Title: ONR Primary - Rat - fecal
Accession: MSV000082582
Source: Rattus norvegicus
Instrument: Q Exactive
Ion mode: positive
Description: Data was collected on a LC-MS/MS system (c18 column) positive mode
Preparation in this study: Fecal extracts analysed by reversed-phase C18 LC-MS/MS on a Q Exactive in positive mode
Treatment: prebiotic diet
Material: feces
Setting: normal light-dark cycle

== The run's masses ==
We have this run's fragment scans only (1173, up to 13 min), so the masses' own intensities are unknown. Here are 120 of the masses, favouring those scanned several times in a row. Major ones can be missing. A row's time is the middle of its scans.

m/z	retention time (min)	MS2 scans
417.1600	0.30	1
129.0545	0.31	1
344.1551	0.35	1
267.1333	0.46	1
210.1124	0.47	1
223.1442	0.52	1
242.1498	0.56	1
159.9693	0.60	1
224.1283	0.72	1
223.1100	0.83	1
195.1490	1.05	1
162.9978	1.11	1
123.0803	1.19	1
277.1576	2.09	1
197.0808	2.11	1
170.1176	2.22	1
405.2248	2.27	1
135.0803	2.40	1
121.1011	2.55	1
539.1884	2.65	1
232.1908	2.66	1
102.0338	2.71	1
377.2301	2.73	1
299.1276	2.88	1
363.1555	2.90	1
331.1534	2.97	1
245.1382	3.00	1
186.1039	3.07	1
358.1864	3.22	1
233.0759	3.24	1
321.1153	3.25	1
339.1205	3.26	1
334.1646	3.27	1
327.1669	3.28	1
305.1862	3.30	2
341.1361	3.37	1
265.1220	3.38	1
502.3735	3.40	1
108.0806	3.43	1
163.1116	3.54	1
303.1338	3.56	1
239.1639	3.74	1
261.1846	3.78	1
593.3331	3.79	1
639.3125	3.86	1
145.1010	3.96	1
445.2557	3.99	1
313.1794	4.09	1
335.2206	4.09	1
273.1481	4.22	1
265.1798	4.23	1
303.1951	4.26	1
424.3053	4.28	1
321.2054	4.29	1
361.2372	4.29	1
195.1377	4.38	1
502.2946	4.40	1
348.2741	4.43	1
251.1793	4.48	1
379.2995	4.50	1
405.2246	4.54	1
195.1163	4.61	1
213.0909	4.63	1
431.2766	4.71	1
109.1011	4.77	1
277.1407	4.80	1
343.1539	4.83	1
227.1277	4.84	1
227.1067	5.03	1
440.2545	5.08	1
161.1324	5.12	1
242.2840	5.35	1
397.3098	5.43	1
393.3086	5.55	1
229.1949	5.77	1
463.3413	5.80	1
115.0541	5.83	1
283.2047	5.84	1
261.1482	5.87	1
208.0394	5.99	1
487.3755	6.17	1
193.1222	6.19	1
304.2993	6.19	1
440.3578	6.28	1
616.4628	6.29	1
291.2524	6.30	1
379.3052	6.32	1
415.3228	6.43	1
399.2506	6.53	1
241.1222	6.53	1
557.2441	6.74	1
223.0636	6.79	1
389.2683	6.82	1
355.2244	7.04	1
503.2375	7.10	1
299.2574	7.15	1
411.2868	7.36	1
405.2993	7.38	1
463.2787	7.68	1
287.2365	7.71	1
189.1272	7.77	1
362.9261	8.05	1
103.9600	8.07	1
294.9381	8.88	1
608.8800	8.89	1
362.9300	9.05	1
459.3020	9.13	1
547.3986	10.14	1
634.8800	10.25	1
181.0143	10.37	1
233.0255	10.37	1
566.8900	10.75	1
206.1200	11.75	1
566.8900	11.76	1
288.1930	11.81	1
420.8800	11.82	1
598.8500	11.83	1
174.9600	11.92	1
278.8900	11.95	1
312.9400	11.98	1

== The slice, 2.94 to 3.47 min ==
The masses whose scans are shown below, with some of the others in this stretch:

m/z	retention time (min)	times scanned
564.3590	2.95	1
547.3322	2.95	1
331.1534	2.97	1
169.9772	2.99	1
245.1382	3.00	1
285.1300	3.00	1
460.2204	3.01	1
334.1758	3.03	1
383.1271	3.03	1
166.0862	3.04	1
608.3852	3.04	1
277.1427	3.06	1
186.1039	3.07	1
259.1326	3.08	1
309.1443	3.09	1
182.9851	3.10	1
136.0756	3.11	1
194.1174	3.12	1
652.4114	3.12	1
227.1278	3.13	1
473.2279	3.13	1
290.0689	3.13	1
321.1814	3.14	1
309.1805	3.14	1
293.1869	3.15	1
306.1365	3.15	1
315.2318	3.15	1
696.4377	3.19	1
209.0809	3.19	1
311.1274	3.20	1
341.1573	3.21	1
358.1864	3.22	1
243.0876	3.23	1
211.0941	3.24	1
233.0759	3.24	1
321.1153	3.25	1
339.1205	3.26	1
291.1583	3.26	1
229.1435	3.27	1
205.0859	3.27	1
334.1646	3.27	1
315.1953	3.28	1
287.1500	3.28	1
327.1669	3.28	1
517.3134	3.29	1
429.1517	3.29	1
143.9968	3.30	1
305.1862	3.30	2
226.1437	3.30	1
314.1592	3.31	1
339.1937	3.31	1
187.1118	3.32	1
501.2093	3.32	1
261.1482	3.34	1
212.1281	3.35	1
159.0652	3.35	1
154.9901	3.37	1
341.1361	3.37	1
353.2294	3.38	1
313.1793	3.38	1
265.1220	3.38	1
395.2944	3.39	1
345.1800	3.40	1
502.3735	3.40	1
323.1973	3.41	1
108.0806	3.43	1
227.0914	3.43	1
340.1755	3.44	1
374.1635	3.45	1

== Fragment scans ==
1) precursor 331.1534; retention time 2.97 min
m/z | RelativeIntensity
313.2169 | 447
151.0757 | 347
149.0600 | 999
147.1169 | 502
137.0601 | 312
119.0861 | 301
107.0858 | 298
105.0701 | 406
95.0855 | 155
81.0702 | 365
Ion formula probably C19H23O5+. Estimated probability 0.83.
Peak formulas, by exact mass: 81.0702 = C6H9+; 95.0855 = C7H11+; 105.0701 = C8H9+; 107.0858 = C8H11+; 119.0861 = C9H11+; 137.0601 = C8H9O2+ (C11H14O3 lost); 147.1169 = C11H15+ (C8H8O5 lost); 149.0600 = C9H9O2+ (C10H14O3 lost); 151.0757 = C9H11O2+ (C10H12O3 lost)

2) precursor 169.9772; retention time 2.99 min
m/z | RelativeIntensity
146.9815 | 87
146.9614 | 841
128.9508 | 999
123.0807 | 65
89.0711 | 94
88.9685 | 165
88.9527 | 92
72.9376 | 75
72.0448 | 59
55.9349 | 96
Likely inorganic or metal-containing ion. Estimated probability 0.80.

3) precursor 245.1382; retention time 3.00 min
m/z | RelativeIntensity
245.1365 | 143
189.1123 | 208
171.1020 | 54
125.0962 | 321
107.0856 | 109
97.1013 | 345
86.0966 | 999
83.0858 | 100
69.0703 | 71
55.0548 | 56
Losses from the precursor: C6H10O5 to 83.0858. By mass alone: 171.1020 C9H15O3+, 125.0962 C8H13O+, 107.0856 C8H11+, 97.1013 C7H13+, 86.0966 C5H12N+, 83.0858 C6H11+, 69.0703 C5H9+, 55.0548 C4H7+.

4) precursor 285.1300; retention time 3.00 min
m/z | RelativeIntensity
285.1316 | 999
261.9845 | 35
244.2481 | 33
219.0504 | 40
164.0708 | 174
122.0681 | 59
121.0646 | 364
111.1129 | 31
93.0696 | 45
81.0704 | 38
By mass alone: 93.0696 C7H9+, 81.0704 C6H9+.

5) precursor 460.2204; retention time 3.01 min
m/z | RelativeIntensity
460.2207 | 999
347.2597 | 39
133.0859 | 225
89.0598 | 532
Likely formula C25H31N3O4 ([M+Na]+, ion C25H31N3NaO4+). This scan alone may not settle the call. Estimated probability 0.71.

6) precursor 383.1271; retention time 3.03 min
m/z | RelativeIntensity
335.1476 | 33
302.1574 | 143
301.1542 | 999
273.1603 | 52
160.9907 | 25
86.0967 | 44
Ranked ion formulas (unconfirmed): C17H23N2O6S+, score 0.58. Top candidate: [M+H]+ of C17H22N2O6S. If C17H23N2O6S+: assigned ions: 301.1542 C17H21N2O3+, 273.1603 C16H21N2O2+, 86.0967 C5H12N+.

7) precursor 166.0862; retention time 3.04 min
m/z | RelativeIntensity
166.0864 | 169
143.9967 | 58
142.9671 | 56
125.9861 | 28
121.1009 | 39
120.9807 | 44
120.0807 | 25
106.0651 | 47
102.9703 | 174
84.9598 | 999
Composition C9H12NO2+; not identified further. Much of the strong signal is not assigned to this ion.

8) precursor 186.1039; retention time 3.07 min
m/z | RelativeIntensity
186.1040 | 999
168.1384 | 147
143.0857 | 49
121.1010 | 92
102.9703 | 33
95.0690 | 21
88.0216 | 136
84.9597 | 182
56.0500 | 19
By mass alone: 143.0857 C11H11+, 121.1010 C9H13+, 56.0500 C3H6N+.

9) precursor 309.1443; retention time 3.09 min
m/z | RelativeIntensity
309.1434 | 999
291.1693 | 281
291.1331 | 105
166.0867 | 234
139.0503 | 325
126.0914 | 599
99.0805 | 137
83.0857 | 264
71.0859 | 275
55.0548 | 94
Ion formula probably C15H21N2O5+. This scan alone may not settle the call. Estimated probability 0.71.
Peak formulas, by exact mass: 55.0548 = C4H7+; 71.0859 = C5H11+; 83.0857 = C6H11+; 99.0805 = C6H11O+; 126.0914 = C7H12NO+ (C8H9NO4 lost); 139.0503 = C6H7N2O2+ (C9H14O3 lost); 166.0867 = C9H12NO2+ (C6H9NO3 lost); 291.1331 = C15H19N2O4+ (H2O lost); 309.1434 = C15H21N2O5+ precursor

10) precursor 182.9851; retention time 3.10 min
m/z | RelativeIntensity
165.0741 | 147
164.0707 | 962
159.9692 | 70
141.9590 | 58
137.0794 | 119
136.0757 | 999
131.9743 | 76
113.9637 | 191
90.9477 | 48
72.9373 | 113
Reads as iron adduct ion (FeC5H7N2O2+). This scan alone may not settle the call. Estimated probability 0.92.

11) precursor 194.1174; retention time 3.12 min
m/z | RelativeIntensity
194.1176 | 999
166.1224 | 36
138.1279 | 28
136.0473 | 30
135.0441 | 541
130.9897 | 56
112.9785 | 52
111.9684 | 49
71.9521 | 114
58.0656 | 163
Likely formula C11H16NO2 ([M]+, ion C11H16NO2+). Estimated probability 0.80.
Ranked candidates for C11H16NO2 [M]+: (4-carboxyphenyl)methyl-trimethylazanium, C[N+](C)(C)Cc1ccc(C(=O)O)cc1 48%; (3-carboxyphenyl)methyl-trimethylazanium, C[N+](C)(C)Cc1cccc(C(=O)O)c1 3%; something else 49%
Peak formulas, by exact mass: 58.0656 = C3H8N+ (C8H8O2 lost); 135.0441 = C8H7O2+ (C3H9N lost); 138.1279 = C9H16N+ (C2O2 lost); 166.1224 = C10H16NO+ (CO lost); 194.1176 = C11H16NO2+ precursor

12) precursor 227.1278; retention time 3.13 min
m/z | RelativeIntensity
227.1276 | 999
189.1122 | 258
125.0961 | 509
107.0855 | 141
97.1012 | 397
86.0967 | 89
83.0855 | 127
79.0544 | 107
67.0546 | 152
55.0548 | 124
By mass alone: 125.0961 C8H13O+, 107.0855 C8H11+, 97.1012 C7H13+, 86.0967 C5H12N+, 83.0855 C6H11+, 79.0544 C6H7+, 67.0546 C5H7+, 55.0548 C4H7+.

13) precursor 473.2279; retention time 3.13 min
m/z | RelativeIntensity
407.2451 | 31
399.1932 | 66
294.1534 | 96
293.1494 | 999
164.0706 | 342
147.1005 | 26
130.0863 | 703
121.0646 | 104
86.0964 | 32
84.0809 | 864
Ranked ion formulas (unconfirmed): C25H33N2O7+, score 0.70. If C25H33N2O7+: assigned product ions: 399.1932 C22H27N2O5+, 293.1494 C15H21N2O4+, 164.0706 C9H10NO2+, 130.0863 C6H12NO2+, 121.0646 C8H9O+, 84.0809 C5H10N+.

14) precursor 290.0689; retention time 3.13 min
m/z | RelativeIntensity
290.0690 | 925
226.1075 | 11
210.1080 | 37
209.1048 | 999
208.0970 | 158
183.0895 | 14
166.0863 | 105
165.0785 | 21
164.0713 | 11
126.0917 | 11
Ranked ion formulas (unconfirmed): C11H16NO6S+, score 0.84. Top candidate: [M+H]+ of C11H15NO6S. If C11H16NO6S+: assigned product ions: 208.0970 C11H14NO3+, 166.0863 C9H12NO2+.

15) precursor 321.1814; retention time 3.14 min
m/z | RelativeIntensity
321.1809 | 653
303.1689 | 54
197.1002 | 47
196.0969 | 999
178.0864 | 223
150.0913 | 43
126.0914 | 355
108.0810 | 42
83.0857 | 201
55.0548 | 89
Ion formula probably C17H25N2O4+. Estimated probability 0.81.
Peak formulas, by exact mass: 55.0548 = C4H7+; 83.0857 = C6H11+; 108.0810 = C7H10N+; 126.0914 = C7H12NO+ (C10H13NO3 lost); 150.0913 = C9H12NO+ (C8H13NO3 lost); 178.0864 = C10H12NO2+ (C7H13NO2 lost); 196.0969 = C10H14NO3+ (C7H11NO lost); 321.1809 = C17H25N2O4+ precursor

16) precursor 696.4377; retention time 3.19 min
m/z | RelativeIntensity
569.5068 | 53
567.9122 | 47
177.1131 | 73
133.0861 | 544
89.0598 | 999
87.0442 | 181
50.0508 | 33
Likely HO-PEG15-OH, OCCOCCOCCOCCOCCOCCOCCOCCOCCOCCOCCOCCOCCOCCOCCO (C30H62O16, [M+NH4]+). Estimated probability 0.89.
Ranked candidates for C30H62O16 [M+NH4]+: HO-PEG15-OH, OCCOCCOCCOCCOCCOCCOCCOCCOCCOCCOCCOCCOCCOCCOCCO 89%; something else 11%
Peak formulas, by exact mass: 87.0442 = C4H7O2+; 89.0598 = C4H9O2+; 133.0861 = C6H13O3+; 177.1131 = C8H17O4+

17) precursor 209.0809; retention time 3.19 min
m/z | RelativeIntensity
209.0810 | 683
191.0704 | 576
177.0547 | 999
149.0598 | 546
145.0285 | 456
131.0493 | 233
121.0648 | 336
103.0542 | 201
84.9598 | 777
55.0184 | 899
[M+H]+ of C11H12O4; probably Sinapaldehyde, COc1cc(C=CC=O)cc(OC)c1O or a near isomer. Estimated probability 0.82.
Ranked candidates for C11H12O4 [M+H]+: Sinapaldehyde, COc1cc(C=CC=O)cc(OC)c1O 48%; COc1cc(C2(C=O)CC2)cc(O)c1O 8%; something else 44%
Peak formulas, by exact mass: 55.0184 = C3H3O+ (C8H10O3 lost); 103.0542 = C8H7+ (C3H6O4 lost); 121.0648 = C8H9O+ (C3H4O3 lost); 131.0493 = C9H7O+ (C2H6O3 lost); 145.0285 = C9H5O2+; 149.0598 = C9H9O2+ (C2H4O2 lost); 177.0547 = C10H9O3+ (CH4O lost); 191.0704 = C11H11O3+ (H2O lost); 209.0810 = C11H13O4+ precursor

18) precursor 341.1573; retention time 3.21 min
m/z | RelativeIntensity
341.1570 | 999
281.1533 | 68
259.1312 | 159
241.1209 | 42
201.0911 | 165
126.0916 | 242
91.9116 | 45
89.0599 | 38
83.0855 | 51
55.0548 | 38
By mass alone: 126.0916 C7H12NO+, 89.0599 C4H9O2+, 83.0855 C6H11+, 55.0548 C4H7+.

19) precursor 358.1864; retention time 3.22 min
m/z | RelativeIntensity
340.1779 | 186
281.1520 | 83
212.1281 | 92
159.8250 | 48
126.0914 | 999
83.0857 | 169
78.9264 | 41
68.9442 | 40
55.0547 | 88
Ranked ion formulas (unconfirmed): C17H28NO7+, score 0.83. If C17H28NO7+: assigned product ions: 212.1281 C11H18NO3+, 126.0914 C7H12NO+, 83.0857 C6H11+, 55.0547 C4H7+.

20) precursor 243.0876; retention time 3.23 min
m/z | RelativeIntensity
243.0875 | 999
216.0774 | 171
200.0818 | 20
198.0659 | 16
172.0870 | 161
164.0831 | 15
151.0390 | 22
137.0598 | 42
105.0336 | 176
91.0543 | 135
Tentatively lumichrome, Cc1cc2nc3[nH]c(=O)[nH]c(=O)c3nc2cc1C or a related isomer (C12H10N4O2, [M+H]+). Estimated probability 0.58.
Ranked candidates for C12H10N4O2 [M+H]+: lumichrome, Cc1cc2nc3[nH]c(=O)[nH]c(=O)c3nc2cc1C 43%; 6,9-dimethyl-1H-benzo[g]pteridine-2,4-dione, Cc1ccc(C)c2nc3c(=O)[nH]c(=O)[nH]c3nc12 10%; Cc1cc2nc3[nH]c(=O)c(=O)[nH]c3nc2cc1C 7%; 8,9-dimethyl-1H-benzo[g]pteridine-2,4-dione, Cc1ccc2nc3c(=O)[nH]c(=O)[nH]c3nc2c1C 7%; 1,8-dimethylbenzo[g]pteridine-2,4-dione, Cc1ccc2nc3c(=O)[nH]c(=O)n(C)c3nc2c1 4%; something else 29%
Peak formulas, by exact mass: 91.0543 = C7H7+ (C5H4N4O2 lost); 105.0336 = C7H5O+ (C5H6N4O lost); 137.0598 = C8H9O2+ (C4H2N4 lost); 172.0870 = C10H10N3+ (C2HNO2 lost); 198.0659 = C11H8N3O+ (CH3NO lost); 200.0818 = C11H10N3O+ (HNCO lost); 216.0774 = C11H10N3O2+ (HCN lost); 243.0875 = C12H11N4O2+ precursor

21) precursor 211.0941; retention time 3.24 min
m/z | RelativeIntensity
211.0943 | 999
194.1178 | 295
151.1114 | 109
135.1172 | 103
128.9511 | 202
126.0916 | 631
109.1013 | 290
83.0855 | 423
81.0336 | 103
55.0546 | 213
Ion formula probably C9H16NaO4+.

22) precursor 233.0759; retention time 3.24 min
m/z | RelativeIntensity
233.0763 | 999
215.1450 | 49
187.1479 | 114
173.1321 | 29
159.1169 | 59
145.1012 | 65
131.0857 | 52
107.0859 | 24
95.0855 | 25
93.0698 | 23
By mass alone: 145.1012 C11H13+, 131.0857 C10H11+, 107.0859 C8H11+, 93.0698 C7H9+.

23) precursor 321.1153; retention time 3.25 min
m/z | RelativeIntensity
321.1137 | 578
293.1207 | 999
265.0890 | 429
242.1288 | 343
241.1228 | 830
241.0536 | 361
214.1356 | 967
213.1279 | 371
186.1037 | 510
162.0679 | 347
Ranked ion formulas (unconfirmed): C17H21O4S+, score 0.57. Top candidate: [M+H]+ of C17H20O4S. If C17H21O4S+: fragment formulas: 293.1207 C16H21O3S+, 265.0890 C14H17O3S+, 241.1228 C16H17O2+, 241.0536 C11H13O4S+, 213.1279 C15H17O+. Losses from the precursor: CO to 293.1207.

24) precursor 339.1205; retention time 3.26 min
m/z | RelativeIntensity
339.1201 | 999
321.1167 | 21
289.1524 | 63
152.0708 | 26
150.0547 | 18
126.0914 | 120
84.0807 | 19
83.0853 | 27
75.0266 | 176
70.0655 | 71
Ranked ion formulas (unconfirmed): C12H23N2O7S+, score 0.08. By mass alone: 152.0708 C8H10NO2+, 126.0914 C7H12NO+, 84.0807 C5H10N+, 83.0853 C6H11+, 70.0655 C4H8N+.

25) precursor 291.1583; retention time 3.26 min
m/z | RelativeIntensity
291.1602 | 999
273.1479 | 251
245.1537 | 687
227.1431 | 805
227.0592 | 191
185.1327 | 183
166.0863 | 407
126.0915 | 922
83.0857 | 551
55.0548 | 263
Ion formula probably C17H23O4+. Estimated probability 0.80.
Peak formulas, by exact mass: 55.0548 = C4H7+; 83.0857 = C6H11+; 185.1327 = C14H17+ (C3H6O4 lost); 227.1431 = C16H19O+ (CH2O2 + H2O lost); 245.1537 = C16H21O2+ (CH2O2 lost); 273.1479 = C17H21O3+ (H2O lost); 291.1602 = C17H23O4+ precursor

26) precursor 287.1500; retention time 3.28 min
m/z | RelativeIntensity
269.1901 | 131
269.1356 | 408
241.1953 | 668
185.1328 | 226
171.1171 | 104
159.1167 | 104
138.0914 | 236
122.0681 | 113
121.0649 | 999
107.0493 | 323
By mass alone: 159.1167 C12H15+, 138.0914 C8H12NO+, 121.0649 C8H9O+, 107.0493 C7H7O+.

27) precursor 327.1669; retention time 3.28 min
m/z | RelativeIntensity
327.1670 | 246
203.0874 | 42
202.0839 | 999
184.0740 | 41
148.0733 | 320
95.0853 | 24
Ion formula probably C17H24N2NaO3+. Estimated probability 0.69.
Peak formulas, by exact mass: 148.0733 = C7H11NNaO+ (C10H13NO2 lost); 202.0839 = C10H13NNaO2+ (C7H11NO lost); 327.1670 = C17H24N2NaO3+ precursor

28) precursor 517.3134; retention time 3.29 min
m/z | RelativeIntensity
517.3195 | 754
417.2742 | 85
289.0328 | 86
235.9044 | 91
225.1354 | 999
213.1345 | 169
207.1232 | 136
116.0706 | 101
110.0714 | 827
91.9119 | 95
Ranked ion formulas (unconfirmed): C26H41N6O5+, score 0.22. By mass alone: 116.0706 C5H10NO2+, 110.0714 C5H8N3+.

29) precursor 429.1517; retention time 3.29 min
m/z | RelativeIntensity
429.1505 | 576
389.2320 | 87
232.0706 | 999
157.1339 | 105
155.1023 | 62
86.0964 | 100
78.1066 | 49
Ranked ion formulas (unconfirmed): C19H21N6O6+, score 0.09. By mass alone: 157.1339 C8H17N2O+, 86.0964 C5H12N+.

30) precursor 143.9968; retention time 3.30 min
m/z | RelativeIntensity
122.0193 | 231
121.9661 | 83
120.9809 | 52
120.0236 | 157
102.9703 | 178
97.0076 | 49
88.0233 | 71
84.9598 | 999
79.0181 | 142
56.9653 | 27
Likely inorganic or metal-containing ion. This scan alone may not settle the call. Estimated probability 0.78.

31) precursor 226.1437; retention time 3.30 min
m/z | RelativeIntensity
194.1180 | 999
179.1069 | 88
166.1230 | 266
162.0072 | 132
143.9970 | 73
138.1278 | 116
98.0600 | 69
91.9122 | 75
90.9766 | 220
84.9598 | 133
Likely formula C12H19NO3 ([M+H]+, ion C12H20NO3+). Estimated probability 0.80.
Peak formulas, by exact mass: 98.0600 = C5H8NO+ (C7H12O2 lost); 138.1278 = C9H16N+ (C3H4O3 lost); 166.1230 = C10H16NO+ (C2H4O2 lost); 179.1069 = C11H15O2+ (CH5NO lost); 194.1180 = C11H16NO2+ (CH4O lost)

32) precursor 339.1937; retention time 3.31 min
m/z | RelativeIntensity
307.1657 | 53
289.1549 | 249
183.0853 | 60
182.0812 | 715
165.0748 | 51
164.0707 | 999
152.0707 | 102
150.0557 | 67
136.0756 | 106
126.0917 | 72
Ion formula probably C20H28NaO3+. Another ion of the same compound would help confirm this. Much of the strong signal is not assigned to this ion.

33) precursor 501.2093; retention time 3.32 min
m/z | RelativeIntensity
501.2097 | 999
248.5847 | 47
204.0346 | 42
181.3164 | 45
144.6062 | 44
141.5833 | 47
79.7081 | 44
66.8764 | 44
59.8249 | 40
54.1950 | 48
Composition C25H34NaO9+; not identified further. Another ion of the same compound would help confirm this.

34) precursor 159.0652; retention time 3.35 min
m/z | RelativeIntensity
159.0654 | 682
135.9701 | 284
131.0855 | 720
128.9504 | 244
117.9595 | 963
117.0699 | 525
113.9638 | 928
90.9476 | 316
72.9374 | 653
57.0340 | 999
Ion formula probably C7H11O4+. This scan alone may not settle the call.

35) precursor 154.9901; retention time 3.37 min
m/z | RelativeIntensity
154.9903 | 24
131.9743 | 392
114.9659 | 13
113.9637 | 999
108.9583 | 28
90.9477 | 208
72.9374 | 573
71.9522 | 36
Likely inorganic or metal-containing ion. Estimated probability 0.80.

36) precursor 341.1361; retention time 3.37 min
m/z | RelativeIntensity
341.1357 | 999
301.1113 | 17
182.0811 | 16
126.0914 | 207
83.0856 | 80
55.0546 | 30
By mass alone: 126.0914 C7H12NO+, 83.0856 C6H11+, 55.0546 C4H7+.

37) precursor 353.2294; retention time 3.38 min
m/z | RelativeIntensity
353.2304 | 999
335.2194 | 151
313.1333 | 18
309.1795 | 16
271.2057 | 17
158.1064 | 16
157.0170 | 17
Ion formula probably C18H34NaO5+. Estimated probability 0.51.
Peak formulas, by exact mass: 335.2194 = C18H32NaO4+ (H2O lost); 353.2304 = C18H34NaO5+ precursor

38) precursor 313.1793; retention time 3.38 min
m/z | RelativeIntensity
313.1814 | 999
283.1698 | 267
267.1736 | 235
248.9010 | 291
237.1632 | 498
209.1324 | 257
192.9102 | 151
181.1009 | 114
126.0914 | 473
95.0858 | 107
Losses from the precursor: CH2O to 283.1698, CH2O2 to 267.1736. By mass alone: 126.0914 C7H12NO+, 95.0858 C7H11+.

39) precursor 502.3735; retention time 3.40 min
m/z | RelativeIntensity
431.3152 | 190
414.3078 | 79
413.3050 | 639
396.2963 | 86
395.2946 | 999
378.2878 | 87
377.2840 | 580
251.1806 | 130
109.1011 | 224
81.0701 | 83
Likely formula C27H48O7 ([M+NH4]+, ion C27H52NO7+). Much of the strong signal is not assigned to this ion.

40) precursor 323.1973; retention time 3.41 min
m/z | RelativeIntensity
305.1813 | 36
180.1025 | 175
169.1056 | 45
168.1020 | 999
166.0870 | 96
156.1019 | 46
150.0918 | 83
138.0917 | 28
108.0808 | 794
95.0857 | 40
Ion formula probably C17H27N2O4+. Estimated probability 0.64.
Peak formulas, by exact mass: 95.0857 = C7H11+; 108.0808 = C7H10N+; 150.0918 = C9H12NO+ (C8H15NO3 lost); 156.1019 = C8H14NO2+ (C9H13NO2 lost); 166.0870 = C9H12NO2+ (C8H15NO2 lost); 168.1020 = C9H14NO2+ (C8H13NO2 lost); 180.1025 = C10H14NO2+ (C7H13NO2 lost)

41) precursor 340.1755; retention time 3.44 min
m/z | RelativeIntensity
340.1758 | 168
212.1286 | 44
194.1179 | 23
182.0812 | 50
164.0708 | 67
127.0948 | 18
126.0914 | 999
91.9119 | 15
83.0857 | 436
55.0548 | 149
Ion formula probably C17H26NO6+. This scan alone may not settle the call. Estimated probability 0.79.
Peak formulas, by exact mass: 55.0548 = C4H7+; 83.0857 = C6H11+; 126.0914 = C7H12NO+; 164.0708 = C9H10NO2+ (C8H16O4 lost); 182.0812 = C9H12NO3+ (C8H14O3 lost); 212.1286 = C11H18NO3+ (C6H8O3 lost); 340.1758 = C17H26NO6+ precursor

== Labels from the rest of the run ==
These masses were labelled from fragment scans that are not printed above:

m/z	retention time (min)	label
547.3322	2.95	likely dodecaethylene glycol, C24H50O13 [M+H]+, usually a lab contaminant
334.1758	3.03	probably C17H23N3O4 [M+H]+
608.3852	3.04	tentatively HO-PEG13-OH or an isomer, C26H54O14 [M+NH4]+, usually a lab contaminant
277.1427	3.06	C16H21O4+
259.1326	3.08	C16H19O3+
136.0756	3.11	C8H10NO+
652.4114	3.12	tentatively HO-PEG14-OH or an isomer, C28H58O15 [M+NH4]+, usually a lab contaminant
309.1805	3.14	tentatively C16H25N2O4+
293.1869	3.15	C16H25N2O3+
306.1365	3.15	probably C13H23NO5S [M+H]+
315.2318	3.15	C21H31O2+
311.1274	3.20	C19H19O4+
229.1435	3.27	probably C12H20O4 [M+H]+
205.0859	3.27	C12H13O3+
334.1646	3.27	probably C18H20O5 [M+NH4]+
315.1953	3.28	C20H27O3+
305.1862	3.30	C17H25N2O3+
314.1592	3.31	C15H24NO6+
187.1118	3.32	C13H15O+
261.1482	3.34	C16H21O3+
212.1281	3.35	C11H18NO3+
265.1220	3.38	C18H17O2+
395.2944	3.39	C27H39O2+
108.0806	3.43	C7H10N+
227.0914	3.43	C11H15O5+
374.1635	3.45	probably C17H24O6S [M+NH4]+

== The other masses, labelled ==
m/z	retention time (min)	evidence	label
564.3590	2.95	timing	probably [M+NH4]+ of the molecule that gives 547.3322 (likely dodecaethylene glycol), usually a lab contaminant
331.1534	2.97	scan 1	tentatively C19H23O5+
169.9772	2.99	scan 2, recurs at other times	probably an inorganic or metal-containing ion (perhaps background, or a peak's tail)
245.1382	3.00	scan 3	unknown
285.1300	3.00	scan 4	unknown
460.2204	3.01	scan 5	probably C25H31N3O4 [M+Na]+
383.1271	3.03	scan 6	unknown
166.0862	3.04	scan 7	probably C9H12NO2+ (the spectrum may be mixed)
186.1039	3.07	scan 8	unknown
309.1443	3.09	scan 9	tentatively C15H21N2O5+
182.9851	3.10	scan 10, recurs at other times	probably an iron adduct ion (perhaps background, or a peak's tail)
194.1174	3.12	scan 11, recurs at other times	probably C11H16NO2 [M]+ (perhaps background, or a peak's tail)
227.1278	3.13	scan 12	unknown
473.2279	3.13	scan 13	unknown
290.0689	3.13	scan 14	unknown
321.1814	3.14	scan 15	tentatively C17H25N2O4+
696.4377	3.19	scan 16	likely HO-PEG15-OH, C30H62O16 [M+NH4]+, usually a lab contaminant
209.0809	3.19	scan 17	likely Sinapaldehyde or an isomer, C11H12O4 [M+H]+
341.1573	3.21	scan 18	unknown
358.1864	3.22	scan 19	unknown
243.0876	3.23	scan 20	tentatively lumichrome or an isomer, C12H10N4O2 [M+H]+
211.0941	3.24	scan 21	tentatively C9H16NaO4+
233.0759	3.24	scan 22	unknown
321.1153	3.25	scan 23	unknown
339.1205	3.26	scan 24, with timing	probably [M+Na]+ of the molecule that gives 334.1646 (C18H20O5)
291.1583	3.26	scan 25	tentatively C17H23O4+
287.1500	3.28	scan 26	unknown
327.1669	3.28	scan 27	tentatively C17H24N2NaO3+
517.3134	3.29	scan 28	unknown
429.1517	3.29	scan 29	unknown
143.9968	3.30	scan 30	probably an inorganic or metal-containing ion
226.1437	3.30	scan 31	probably C12H19NO3 [M+H]+
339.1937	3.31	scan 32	tentatively C20H28NaO3+ (the spectrum may be mixed)
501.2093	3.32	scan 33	probably C25H34NaO9+
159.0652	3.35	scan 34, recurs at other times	tentatively C7H11O4+ (perhaps background, or a peak's tail)
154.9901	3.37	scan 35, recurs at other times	probably an inorganic or metal-containing ion (perhaps background, or a peak's tail)
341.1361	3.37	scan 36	unknown
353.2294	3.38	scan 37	tentatively C18H34NaO5+
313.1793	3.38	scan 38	unknown
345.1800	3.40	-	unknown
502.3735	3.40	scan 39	probably C27H48O7 [M+NH4]+ (the spectrum may be mixed)
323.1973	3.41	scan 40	tentatively C17H27N2O4+
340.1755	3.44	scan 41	tentatively C17H26NO6+

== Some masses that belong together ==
- At 2.95 min, 2 masses probably come from one molecule, likely dodecaethylene glycol (C24H50O13), usually a lab contaminant: 547.3322 [M+H]+ and 564.3590 [M+NH4]+.
- At 3.27 min, 2 masses probably come from one molecule, C18H20O5: 334.1646 [M+NH4]+ and 339.1205 [M+Na]+.